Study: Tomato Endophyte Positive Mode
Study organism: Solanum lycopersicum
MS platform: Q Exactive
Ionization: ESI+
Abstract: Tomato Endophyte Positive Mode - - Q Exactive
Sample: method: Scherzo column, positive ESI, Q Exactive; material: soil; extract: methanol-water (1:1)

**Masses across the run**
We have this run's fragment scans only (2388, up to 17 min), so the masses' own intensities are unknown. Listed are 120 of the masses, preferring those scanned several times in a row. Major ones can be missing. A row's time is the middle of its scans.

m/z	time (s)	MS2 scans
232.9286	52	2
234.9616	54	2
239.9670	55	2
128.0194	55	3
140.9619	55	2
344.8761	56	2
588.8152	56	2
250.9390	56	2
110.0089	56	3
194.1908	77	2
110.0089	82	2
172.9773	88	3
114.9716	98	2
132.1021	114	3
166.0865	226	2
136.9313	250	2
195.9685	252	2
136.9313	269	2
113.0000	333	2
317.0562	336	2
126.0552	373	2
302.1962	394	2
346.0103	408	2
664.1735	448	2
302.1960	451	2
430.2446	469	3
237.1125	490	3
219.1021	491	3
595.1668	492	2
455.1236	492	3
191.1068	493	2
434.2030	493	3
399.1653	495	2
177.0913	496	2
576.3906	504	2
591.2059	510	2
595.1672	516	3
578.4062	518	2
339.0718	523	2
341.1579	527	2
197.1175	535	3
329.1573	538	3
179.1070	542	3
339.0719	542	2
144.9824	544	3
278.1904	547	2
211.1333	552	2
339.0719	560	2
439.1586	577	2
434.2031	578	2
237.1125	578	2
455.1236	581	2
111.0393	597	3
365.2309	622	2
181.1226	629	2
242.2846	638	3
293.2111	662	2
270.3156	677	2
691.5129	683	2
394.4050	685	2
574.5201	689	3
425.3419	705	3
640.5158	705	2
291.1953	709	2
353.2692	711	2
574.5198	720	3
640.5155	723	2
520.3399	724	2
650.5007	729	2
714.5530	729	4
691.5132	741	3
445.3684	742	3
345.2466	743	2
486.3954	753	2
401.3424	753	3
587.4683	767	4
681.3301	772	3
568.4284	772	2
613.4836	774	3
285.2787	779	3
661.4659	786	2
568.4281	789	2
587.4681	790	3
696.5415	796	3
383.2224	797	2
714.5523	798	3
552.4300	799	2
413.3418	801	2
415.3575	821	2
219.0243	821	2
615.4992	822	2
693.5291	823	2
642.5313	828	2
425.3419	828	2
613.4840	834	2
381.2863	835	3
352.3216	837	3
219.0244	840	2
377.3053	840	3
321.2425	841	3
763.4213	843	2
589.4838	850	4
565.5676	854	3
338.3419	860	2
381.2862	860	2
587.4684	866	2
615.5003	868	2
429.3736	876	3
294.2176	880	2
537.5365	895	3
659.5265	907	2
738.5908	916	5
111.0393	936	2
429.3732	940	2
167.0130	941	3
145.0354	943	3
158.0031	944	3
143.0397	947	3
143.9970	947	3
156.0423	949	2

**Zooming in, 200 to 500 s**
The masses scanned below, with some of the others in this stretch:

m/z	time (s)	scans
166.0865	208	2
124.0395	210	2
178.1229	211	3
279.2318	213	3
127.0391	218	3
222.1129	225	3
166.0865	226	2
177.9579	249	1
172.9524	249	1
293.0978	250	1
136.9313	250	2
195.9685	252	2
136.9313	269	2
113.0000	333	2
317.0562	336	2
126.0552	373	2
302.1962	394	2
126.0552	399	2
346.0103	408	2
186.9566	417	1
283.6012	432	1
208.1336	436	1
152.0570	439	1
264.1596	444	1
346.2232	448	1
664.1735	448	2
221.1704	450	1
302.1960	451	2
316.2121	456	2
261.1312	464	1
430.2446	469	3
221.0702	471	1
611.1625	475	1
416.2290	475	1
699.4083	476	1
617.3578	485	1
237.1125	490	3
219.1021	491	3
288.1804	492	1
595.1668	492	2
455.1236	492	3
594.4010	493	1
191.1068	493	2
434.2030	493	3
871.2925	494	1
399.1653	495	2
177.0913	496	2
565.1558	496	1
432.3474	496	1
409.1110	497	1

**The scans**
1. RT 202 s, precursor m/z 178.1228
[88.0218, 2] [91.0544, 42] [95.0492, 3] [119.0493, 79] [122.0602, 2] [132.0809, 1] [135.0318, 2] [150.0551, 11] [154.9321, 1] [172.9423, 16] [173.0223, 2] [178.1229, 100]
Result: The ion is C11H16NO+. Estimated probability 1.00.
Possible structures for C11H16NO [M]+ (probability):
[(E)-2-(4-hydroxyphenyl)ethenyl]-trimethylazanium, C[N+](C)(C)C=Cc1ccc(O)cc1 12%
trimethyl(phenacyl)azanium, C[N+](C)(C)CC(=O)c1ccccc1 10%
trimethyl-(4-methylbenzoyl)azanium, Cc1ccc(C(=O)[N+](C)(C)C)cc1 6%
(2-formylphenyl)methyl-trimethylazanium, C[N+](C)(C)Cc1ccccc1C=O 5%
not listed 67%
Fragment ions:
m/z 91.0544 C7H7+ (C4H9NO lost)
m/z 119.0493 C8H7O+ (C3H9N lost)
m/z 178.1229 precursor

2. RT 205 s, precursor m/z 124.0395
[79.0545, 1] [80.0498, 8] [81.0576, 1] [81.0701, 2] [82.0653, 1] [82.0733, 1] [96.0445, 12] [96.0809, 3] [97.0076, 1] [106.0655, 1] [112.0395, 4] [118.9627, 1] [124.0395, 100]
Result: The ion is C6H6NO2+. Possibly formed in the source. Estimated probability 0.92.
Fragment ions:
m/z 80.0498 C5H6N+ (CO2 lost)
m/z 96.0445 C5H6NO+ (CO lost)
m/z 124.0395 precursor

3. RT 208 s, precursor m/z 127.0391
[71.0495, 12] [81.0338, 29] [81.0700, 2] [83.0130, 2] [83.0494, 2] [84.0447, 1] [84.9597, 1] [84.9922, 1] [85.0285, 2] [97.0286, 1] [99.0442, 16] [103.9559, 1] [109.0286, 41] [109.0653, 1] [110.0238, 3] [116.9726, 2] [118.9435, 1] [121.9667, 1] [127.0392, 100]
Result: Level 3: related to the [M+H]+ ion of patulin, O=C1C=C2C(=CCOC2O)O1, with -CO (-27.9949 Da). Formula C6H6O3, [M+H]+. The formula is firmer than the structure.
Fragment ions:
m/z 71.0495 C4H7O+ (C2O2 lost)
m/z 81.0338 C5H5O+ (CH2O2 lost)
m/z 83.0130 C4H3O2+ (C2H4O lost)
m/z 83.0494 C5H7O+ (CO2 lost)
m/z 85.0285 C4H5O2+ (C2H2O lost)
m/z 99.0442 C5H7O2+ (CO lost)
m/z 109.0286 C6H5O2+ (H2O lost)
m/z 127.0392 precursor

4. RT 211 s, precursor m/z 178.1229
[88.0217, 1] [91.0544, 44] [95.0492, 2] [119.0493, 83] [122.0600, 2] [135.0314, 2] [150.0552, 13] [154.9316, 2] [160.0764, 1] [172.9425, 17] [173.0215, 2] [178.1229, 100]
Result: The ion is C11H16NO+. Estimated probability 1.00.
Possible structures for C11H16NO [M]+ (probability):
[(E)-2-(4-hydroxyphenyl)ethenyl]-trimethylazanium, C[N+](C)(C)C=Cc1ccc(O)cc1 12%
trimethyl(phenacyl)azanium, C[N+](C)(C)CC(=O)c1ccccc1 10%
trimethyl-(4-methylbenzoyl)azanium, Cc1ccc(C(=O)[N+](C)(C)C)cc1 6%
(2-formylphenyl)methyl-trimethylazanium, C[N+](C)(C)Cc1ccccc1C=O 5%
not listed 67%
Fragment ions:
m/z 91.0544 C7H7+ (C4H9NO lost)
m/z 119.0493 C8H7O+ (C3H9N lost)
m/z 178.1229 precursor

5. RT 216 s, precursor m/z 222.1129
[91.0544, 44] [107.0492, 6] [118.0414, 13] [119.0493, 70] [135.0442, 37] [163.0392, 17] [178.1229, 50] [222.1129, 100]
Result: The ion is C12H16NO3+. Estimated probability 1.00.
Fragment ions:
m/z 91.0544 C7H7+ (C5H9NO3 lost)
m/z 107.0492 C7H7O+ (C5H9NO2 lost)
m/z 118.0414 C8H6O+•
m/z 119.0493 C8H7O+ (C4H9NO2 lost)
m/z 135.0442 C8H7O2+ (C4H9NO lost)
m/z 163.0392 C9H7O3+ (C3H9N lost)
m/z 178.1229 C11H16NO+ (CO2 lost)
m/z 222.1129 precursor

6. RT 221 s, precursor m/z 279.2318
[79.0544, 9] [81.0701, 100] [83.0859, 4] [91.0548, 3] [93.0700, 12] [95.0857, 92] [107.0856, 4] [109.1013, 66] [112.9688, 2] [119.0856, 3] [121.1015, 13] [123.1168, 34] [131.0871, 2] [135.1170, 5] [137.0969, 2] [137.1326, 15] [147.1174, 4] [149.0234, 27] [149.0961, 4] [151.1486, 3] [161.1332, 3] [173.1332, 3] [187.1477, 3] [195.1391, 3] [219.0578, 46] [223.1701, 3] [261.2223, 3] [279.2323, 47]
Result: Level 3: C18H30O2 | [M+H]+ | FA 18:3 or isomer. Class: fatty acid.
Fragment ions:
m/z 81.0701 C6H9+ (C12H22O2 lost)
m/z 95.0857 C7H11+ (C11H20O2 lost)
m/z 109.1013 C8H13+ (C10H18O2 lost)
m/z 123.1168 C9H15+ (C9H16O2 lost)
m/z 137.1326 C10H17+ (C8H14O2 lost)
m/z 223.1701 C14H23O2+ (C4H8 lost)
m/z 261.2223 C18H29O+ (H2O lost)
m/z 279.2323 precursor

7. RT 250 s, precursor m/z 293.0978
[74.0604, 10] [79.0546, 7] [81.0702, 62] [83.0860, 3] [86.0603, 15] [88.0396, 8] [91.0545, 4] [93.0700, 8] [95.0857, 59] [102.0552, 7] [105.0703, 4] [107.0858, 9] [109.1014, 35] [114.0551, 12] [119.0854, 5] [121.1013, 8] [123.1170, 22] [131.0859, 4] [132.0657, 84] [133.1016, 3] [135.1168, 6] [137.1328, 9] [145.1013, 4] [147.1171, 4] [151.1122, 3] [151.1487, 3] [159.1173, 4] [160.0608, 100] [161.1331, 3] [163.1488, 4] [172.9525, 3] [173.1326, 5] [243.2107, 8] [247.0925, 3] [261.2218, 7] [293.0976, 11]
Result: [M+H]+ of C10H16N2O8, probably EDTA, O=C(O)CN(CCN(CC(=O)O)CC(=O)O)CC(=O)O. Estimated probability 0.80.
Possible structures for C10H16N2O8 [M+H]+ (probability):
EDTA, O=C(O)CN(CCN(CC(=O)O)CC(=O)O)CC(=O)O 80%
O=CC(O)N(CCN(CC(=O)O)CC(=O)O)CC(=O)O 4%
not listed 16%
Fragment ions:
m/z 74.0604 C3H8NO+
m/z 79.0546 C6H7+
m/z 81.0702 C6H9+
m/z 86.0603 C4H8NO+
m/z 88.0396 C3H6NO2+
m/z 93.0700 C7H9+
m/z 95.0857 C7H11+ (C3H6N2O8 lost)
m/z 102.0552 C4H8NO2+ (C6H9NO6 lost)
m/z 107.0858 C8H11+ (C2H6N2O8 lost)
m/z 109.1014 C8H13+ (C2H4N2O8 lost)
m/z 114.0551 C5H8NO2+ (C5H9NO6 lost)
m/z 119.0854 C9H11+ (CH6N2O8 lost)
m/z 121.1013 C9H13+ (CH4N2O8 lost)
m/z 123.1170 C9H15+ (CH2N2O8 lost)
m/z 132.0657 C5H10NO3+ (C5H7NO5 lost)
m/z 160.0608 C6H10NO4+ (C4H7NO4 lost)
m/z 293.0976 precursor

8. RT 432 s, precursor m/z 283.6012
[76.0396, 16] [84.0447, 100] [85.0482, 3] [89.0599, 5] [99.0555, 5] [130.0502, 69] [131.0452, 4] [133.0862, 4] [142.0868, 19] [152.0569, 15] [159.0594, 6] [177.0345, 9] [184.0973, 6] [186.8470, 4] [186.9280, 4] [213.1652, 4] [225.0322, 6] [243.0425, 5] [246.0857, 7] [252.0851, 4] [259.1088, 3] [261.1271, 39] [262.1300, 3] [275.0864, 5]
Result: Low-mass fragments fit 76.0396 C2H6NO2+.

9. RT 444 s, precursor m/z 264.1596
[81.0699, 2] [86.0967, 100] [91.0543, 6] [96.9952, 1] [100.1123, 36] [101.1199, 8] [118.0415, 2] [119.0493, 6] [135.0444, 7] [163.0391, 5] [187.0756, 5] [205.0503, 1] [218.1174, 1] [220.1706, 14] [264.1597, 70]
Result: Best ion formula, uncertain: C15H22NO3+. Estimated probability 0.60.
Fragment ions:
m/z 86.0967 C5H12N+ (C10H10O3 lost)
m/z 91.0543 C7H7+ (C8H15NO3 lost)
m/z 100.1123 C6H14N+ (C9H8O3 lost)
m/z 119.0493 C8H7O+ (C7H15NO2 lost)
m/z 135.0444 C8H7O2+ (C7H15NO lost)
m/z 163.0391 C9H7O3+ (C6H15N lost)
m/z 187.0756 C12H11O2+
m/z 220.1706 C14H22NO+ (CO2 lost)
m/z 264.1597 precursor

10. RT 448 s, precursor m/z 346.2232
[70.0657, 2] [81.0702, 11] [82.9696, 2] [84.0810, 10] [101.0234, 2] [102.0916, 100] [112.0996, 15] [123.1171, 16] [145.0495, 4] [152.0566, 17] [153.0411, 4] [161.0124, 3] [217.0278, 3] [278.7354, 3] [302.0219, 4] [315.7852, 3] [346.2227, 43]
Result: Likely formula C17H31NO6 ([M+H]+, ion C17H32NO6+). Estimated probability 0.94.
Possible structures for C17H31NO6 [M+H]+ (probability):
CC1(C)CC(OC(=O)CCC(=O)OCCO)CC(C)(C)N1CCO (in silico) 16%
CC1(C)CC(OCCOC(=O)CCC(=O)O)CC(C)(C)N1CCO (in silico) 5%
not listed 79%
Fragment ions:
m/z 81.0702 C6H9+
m/z 84.0810 C5H10N+
m/z 102.0916 C5H12NO+
m/z 123.1171 C9H15+
m/z 152.0566 C4H10NO5+ (C13H22O lost)
m/z 346.2227 precursor

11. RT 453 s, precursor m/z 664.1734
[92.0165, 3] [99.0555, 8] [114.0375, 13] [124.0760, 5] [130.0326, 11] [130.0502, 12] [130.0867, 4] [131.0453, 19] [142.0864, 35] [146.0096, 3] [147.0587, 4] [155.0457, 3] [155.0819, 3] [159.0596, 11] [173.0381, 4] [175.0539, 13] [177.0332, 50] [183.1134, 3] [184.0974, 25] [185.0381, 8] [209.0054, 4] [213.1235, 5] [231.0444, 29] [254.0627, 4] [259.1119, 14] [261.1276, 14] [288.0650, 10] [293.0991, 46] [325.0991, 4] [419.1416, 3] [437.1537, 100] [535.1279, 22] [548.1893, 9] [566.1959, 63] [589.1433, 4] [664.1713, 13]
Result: Losses from the precursor: H3PO4 to 566.1959. Low-mass fragments fit 130.0502 C5H8NO3+, 99.0555 C4H7N2O+.

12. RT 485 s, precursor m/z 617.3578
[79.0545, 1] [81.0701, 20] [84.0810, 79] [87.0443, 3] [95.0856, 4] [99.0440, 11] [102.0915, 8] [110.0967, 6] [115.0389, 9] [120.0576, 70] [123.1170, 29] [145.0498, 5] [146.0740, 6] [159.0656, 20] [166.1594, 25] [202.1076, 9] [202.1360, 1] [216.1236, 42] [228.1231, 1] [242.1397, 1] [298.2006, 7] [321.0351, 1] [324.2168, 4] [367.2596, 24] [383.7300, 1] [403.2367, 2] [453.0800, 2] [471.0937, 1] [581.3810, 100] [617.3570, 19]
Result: Losses from the precursor: HCl to 581.3810. Low-mass fragments fit 166.1594 C11H20N+, 123.1170 C9H15+, 115.0389 C5H7O3+, 110.0967 C7H12N+, 84.0810 C5H10N+, 81.0701 C6H9+.

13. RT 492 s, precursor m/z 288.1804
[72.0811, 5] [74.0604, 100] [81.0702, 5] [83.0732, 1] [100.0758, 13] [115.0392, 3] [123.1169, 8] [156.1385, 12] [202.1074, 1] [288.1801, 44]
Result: Likely formula C14H25NO5 ([M+H]+, ion C14H26NO5+). Estimated probability 0.99.
Possible structures for C14H25NO5 [M+H]+ (probability):
COC(=O)CCC(=O)OC1CC(C)(C)N(O)C(C)(C)C1 16%
CC1(C)CC(OC(=O)CCCC(=O)O)CC(C)(C)N1O (in silico) 11%
CC(CC(=O)O)C(=O)OC1CC(C)(C)N(O)C(C)(C)C1 4%
not listed 69%
Fragment ions:
m/z 72.0811 C4H10N+
m/z 74.0604 C3H8NO+
m/z 81.0702 C6H9+
m/z 100.0758 C5H10NO+ (C9H16O4 lost)
m/z 123.1169 C9H15+ (C5H11NO5 lost)
m/z 156.1385 C9H18NO+ (C5H8O4 lost)
m/z 288.1801 precursor

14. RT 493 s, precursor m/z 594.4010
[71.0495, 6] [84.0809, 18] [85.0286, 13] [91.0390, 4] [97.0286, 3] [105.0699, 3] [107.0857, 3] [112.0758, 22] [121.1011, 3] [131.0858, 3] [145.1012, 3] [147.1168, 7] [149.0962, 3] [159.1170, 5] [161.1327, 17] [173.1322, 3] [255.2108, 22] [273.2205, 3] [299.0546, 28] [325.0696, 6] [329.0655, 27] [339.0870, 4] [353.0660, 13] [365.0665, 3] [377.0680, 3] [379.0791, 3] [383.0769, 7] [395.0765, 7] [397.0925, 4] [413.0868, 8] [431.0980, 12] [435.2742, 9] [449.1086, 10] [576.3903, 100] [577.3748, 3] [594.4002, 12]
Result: Likely formula C33H55NO8 ([M+H]+, ion C33H56NO8+). Estimated probability 0.84.
Possible structures for C33H55NO8 [M+H]+ (probability):
CC1CNC2(OC3CC4C5CCC6CC(OC7OC(CO)C(O)C(O)C7O)CCC6(C)C5CCC4(C)C3C2C)C(O)C1 (in silico) 13%
not listed 87%
Fragment ions:
m/z 71.0495 C4H7O+
m/z 84.0809 C5H10N+
m/z 85.0286 C4H5O2+
m/z 91.0390 C3H7O3+
m/z 112.0758 C6H10NO+
m/z 147.1168 C11H15+
m/z 159.1170 C12H15+
m/z 161.1327 C12H17+
m/z 255.2108 C19H27+
m/z 435.2742 C25H39O6+ (C8H17NO2 lost)
m/z 576.3903 C33H54NO7+ (H2O lost)
m/z 594.4002 precursor

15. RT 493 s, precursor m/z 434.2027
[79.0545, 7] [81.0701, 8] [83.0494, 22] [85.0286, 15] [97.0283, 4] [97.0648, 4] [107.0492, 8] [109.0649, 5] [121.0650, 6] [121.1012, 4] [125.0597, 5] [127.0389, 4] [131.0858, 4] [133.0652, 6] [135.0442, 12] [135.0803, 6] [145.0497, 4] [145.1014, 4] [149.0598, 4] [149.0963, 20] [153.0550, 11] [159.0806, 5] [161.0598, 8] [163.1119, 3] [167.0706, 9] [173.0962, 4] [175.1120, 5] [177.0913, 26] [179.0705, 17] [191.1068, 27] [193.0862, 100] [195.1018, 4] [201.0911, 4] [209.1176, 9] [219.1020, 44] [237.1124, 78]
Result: Likely formula C19H28O10 ([M+NH4]+, ion C19H32NO10+). Estimated probability 0.93.
Fragment ions:
m/z 79.0545 C6H7+
m/z 81.0701 C6H9+
m/z 83.0494 C5H7O+
m/z 85.0286 C4H5O2+
m/z 97.0283 C5H5O2+
m/z 107.0492 C7H7O+
m/z 109.0649 C7H9O+
m/z 121.0650 C8H9O+
m/z 125.0597 C7H9O2+
m/z 133.0652 C9H9O+
m/z 135.0442 C8H7O2+
m/z 135.0803 C9H11O+
m/z 145.0497 C6H9O4+
m/z 145.1014 C11H13+
m/z 149.0963 C10H13O+
m/z 153.0550 C8H9O3+
m/z 159.0806 C11H11O+
m/z 161.0598 C10H9O2+
m/z 167.0706 C9H11O3+
m/z 175.1120 C12H15O+
m/z 177.0913 C11H13O2+
m/z 179.0705 C10H11O3+
m/z 191.1068 C12H15O2+
m/z 193.0862 C11H13O3+
m/z 209.1176 C12H17O3+
m/z 219.1020 C13H15O3+
m/z 237.1124 C13H17O4+ (C6H15NO6 lost)

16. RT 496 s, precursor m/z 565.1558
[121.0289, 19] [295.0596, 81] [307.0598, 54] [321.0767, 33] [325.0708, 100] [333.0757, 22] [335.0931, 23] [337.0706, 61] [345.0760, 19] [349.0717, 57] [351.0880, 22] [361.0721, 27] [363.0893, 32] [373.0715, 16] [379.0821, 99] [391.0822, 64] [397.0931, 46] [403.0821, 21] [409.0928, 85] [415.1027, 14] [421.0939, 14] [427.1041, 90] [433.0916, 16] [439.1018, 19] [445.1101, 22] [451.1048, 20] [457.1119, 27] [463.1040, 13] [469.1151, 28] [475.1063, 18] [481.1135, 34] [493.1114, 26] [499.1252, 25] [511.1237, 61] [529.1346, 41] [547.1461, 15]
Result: C26H28O14, seen as [M+H]+. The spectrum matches Isoschaftoside, O=c1cc(-c2ccc(O)cc2)oc2c(C3OC(CO)C(O)C(O)C3O)c(O)c(C3OCC(O)C(O)C3O)c(O)c12 (MSI level 2).
Fragment ions:
m/z 121.0289 C7H5O2+
m/z 295.0596 C17H11O5+
m/z 307.0598 C18H11O5+
m/z 321.0767 C19H13O5+
m/z 325.0708 C18H13O6+
m/z 335.0931 C20H15O5+
m/z 337.0706 C19H13O6+
m/z 351.0880 C20H15O6+
m/z 397.0931 C21H17O8+ (C5H12O6 lost)
m/z 403.0821 C23H15O7+
m/z 415.1027 C21H19O9+ (C5H10O5 lost)
m/z 421.0939 C23H17O8+
m/z 427.1041 C22H19O9+ (C4H10O5 lost)
m/z 433.0916 C24H17O8+
m/z 439.1018 C23H19O9+
m/z 451.1048 C24H19O9+
m/z 457.1119 C23H21O10+ (C3H8O4 lost)
m/z 463.1040 C25H19O9+
m/z 469.1151 C24H21O10+
m/z 481.1135 C25H21O10+
m/z 493.1114 C26H21O10+
m/z 499.1252 C25H23O11+
m/z 511.1237 C26H23O11+ (3 H2O lost)
m/z 529.1346 C26H25O12+ (2 H2O lost)
m/z 547.1461 C26H27O13+ (H2O lost)

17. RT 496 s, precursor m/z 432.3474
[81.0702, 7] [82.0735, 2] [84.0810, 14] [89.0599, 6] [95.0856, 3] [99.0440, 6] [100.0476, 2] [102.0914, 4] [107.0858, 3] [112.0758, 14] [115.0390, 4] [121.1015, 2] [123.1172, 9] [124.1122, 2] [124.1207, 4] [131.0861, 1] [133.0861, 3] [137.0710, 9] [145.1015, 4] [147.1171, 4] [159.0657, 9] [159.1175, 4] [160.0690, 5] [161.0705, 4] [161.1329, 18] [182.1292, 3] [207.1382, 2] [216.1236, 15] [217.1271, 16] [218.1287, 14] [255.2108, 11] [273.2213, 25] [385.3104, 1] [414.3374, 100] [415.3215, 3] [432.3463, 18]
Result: Likely formula C27H45NO3 ([M+H]+, ion C27H46NO3+). Estimated probability 0.92. Class: Steroids and steroid derivatives.
Possible structures for C27H45NO3 [M+H]+ (probability):
CC1CNC2(OC3CC4C5CCC6CC(O)CCC6(C)C5CCC4(C)C3C2C)C(O)C1 10%
not listed 90%
Fragment ions:
m/z 81.0702 C6H9+
m/z 84.0810 C5H10N+
m/z 99.0440 C5H7O2+
m/z 102.0914 C5H12NO+
m/z 112.0758 C6H10NO+
m/z 115.0390 C5H7O3+
m/z 123.1172 C9H15+
m/z 161.1329 C12H17+
m/z 255.2108 C19H27+ (C8H19NO3 lost)
m/z 273.2213 C19H29O+ (C8H17NO2 lost)
m/z 414.3374 C27H44NO2+ (H2O lost)
m/z 432.3463 precursor

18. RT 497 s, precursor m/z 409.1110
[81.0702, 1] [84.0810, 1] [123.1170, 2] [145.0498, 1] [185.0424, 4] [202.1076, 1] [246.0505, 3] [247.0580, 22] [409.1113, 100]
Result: Likely formula C17H22O10 ([M+Na]+, ion C17H22NaO10+). Estimated probability 0.99. Class: Organooxygen compounds.
Possible structures for C17H22O10 [M+Na]+ (probability):
Sinapic acid O-glucoside, COc1cc(C=CC(=O)O)cc(OC)c1OC1OC(CO)C(O)C(O)C1O 48%
Sinapoylhexoside, COc1cc(C=CC(=O)OC2OC(CO)C(O)C(O)C2O)cc(OC)c1O 3%
not listed 49%
Fragment ions:
m/z 81.0702 C6H9+
m/z 123.1170 C9H15+
m/z 145.0498 C6H9O4+
m/z 185.0424 C6H10NaO5+
m/z 246.0505 C11H11NaO5+•
m/z 247.0580 C11H12NaO5+ (C6H10O5 lost)
m/z 409.1113 precursor

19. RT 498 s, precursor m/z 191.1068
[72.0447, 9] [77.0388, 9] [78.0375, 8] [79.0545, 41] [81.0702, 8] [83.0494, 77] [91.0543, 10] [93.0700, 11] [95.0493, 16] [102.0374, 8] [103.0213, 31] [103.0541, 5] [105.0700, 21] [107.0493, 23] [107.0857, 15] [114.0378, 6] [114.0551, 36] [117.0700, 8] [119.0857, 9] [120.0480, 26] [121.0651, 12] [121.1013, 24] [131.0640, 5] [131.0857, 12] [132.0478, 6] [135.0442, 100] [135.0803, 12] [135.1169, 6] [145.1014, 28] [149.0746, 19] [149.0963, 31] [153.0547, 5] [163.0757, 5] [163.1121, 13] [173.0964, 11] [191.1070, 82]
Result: The ion is C12H15O2+. Estimated probability 1.00.
Fragment ions:
m/z 77.0388 C6H5+ (C6H10O2 lost)
m/z 79.0545 C6H7+ (C6H8O2 lost)
m/z 81.0702 C6H9+ (C6H6O2 lost)
m/z 83.0494 C5H7O+ (C7H8O lost)
m/z 91.0543 C7H7+ (C5H8O2 lost)
m/z 93.0700 C7H9+ (C5H6O2 lost)
m/z 95.0493 C6H7O+ (C6H8O lost)
m/z 103.0541 C8H7+ (C4H8O2 lost)
m/z 105.0700 C8H9+ (C4H6O2 lost)
m/z 107.0493 C7H7O+ (C5H8O lost)
m/z 107.0857 C8H11+ (C4H4O2 lost)
m/z 117.0700 C9H9+ (C3H6O2 lost)
m/z 119.0857 C9H11+ (C3H4O2 lost)
m/z 121.0651 C8H9O+ (C4H6O lost)
m/z 121.1013 C9H13+ (C3H2O2 lost)
m/z 131.0857 C10H11+ (C2H4O2 lost)
m/z 135.0442 C8H7O2+ (C4H8 lost)
m/z 135.0803 C9H11O+ (C3H4O lost)
m/z 135.1169 C10H15+ (C2O2 lost)
m/z 145.1014 C11H13+ (CH2O2 lost)
m/z 149.0963 C10H13O+ (C2H2O lost)
m/z 163.0757 C10H11O2+ (C2H4 lost)
m/z 163.1121 C11H15O+ (CO lost)
m/z 173.0964 C12H13O+ (H2O lost)
m/z 191.1070 precursor

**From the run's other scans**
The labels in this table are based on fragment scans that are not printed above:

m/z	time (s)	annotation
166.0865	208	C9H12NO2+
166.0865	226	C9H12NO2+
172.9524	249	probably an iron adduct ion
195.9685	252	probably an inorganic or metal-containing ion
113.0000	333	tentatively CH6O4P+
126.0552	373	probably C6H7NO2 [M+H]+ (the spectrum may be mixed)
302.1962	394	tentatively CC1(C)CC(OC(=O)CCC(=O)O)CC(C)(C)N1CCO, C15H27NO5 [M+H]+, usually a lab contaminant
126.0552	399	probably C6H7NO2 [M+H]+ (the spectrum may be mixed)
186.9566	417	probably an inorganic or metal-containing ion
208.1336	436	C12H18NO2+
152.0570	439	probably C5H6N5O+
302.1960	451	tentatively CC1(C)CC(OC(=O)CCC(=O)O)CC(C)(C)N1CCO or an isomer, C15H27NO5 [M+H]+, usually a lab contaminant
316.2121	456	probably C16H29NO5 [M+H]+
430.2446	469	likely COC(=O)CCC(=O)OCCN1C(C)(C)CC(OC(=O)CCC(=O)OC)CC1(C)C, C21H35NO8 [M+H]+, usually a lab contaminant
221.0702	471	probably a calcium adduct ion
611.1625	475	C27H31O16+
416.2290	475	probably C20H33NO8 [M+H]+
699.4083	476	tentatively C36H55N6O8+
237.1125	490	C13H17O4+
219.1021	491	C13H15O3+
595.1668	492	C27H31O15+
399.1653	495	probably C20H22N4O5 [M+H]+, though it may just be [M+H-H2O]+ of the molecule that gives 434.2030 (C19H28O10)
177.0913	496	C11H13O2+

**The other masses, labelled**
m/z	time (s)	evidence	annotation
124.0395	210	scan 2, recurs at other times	probably C6H6NO2+ (perhaps background, or a peak's tail)
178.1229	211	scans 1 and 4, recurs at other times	C11H16NO+ (perhaps background, or a peak's tail)
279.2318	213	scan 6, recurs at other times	tentatively FA 18:3 or an isomer, C18H30O2 [M+H]+ (perhaps background, or a peak's tail)
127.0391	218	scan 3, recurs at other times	probably C6H6O3 [M+H]+ (perhaps background, or a peak's tail)
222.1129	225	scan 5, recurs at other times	C12H16NO3+ (perhaps background, or a peak's tail)
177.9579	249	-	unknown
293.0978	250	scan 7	likely EDTA, C10H16N2O8 [M+H]+, usually a lab contaminant
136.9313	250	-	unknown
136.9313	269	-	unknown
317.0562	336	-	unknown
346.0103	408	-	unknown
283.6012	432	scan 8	unknown
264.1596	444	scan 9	tentatively C15H22NO3+
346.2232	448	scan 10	probably C17H31NO6 [M+H]+
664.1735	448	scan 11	unknown
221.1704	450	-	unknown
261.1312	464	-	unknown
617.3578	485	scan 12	unknown
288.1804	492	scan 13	probably C14H25NO5 [M+H]+
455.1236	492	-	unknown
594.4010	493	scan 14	probably C33H55NO8 [M+H]+
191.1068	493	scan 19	C12H15O2+
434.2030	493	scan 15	probably C19H28O10 [M+NH4]+
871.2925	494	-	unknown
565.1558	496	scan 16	putatively Isoschaftoside, C26H28O14 [M+H]+
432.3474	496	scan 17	probably C27H45NO3 [M+H]+
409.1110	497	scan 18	probably C17H22O10 [M+Na]+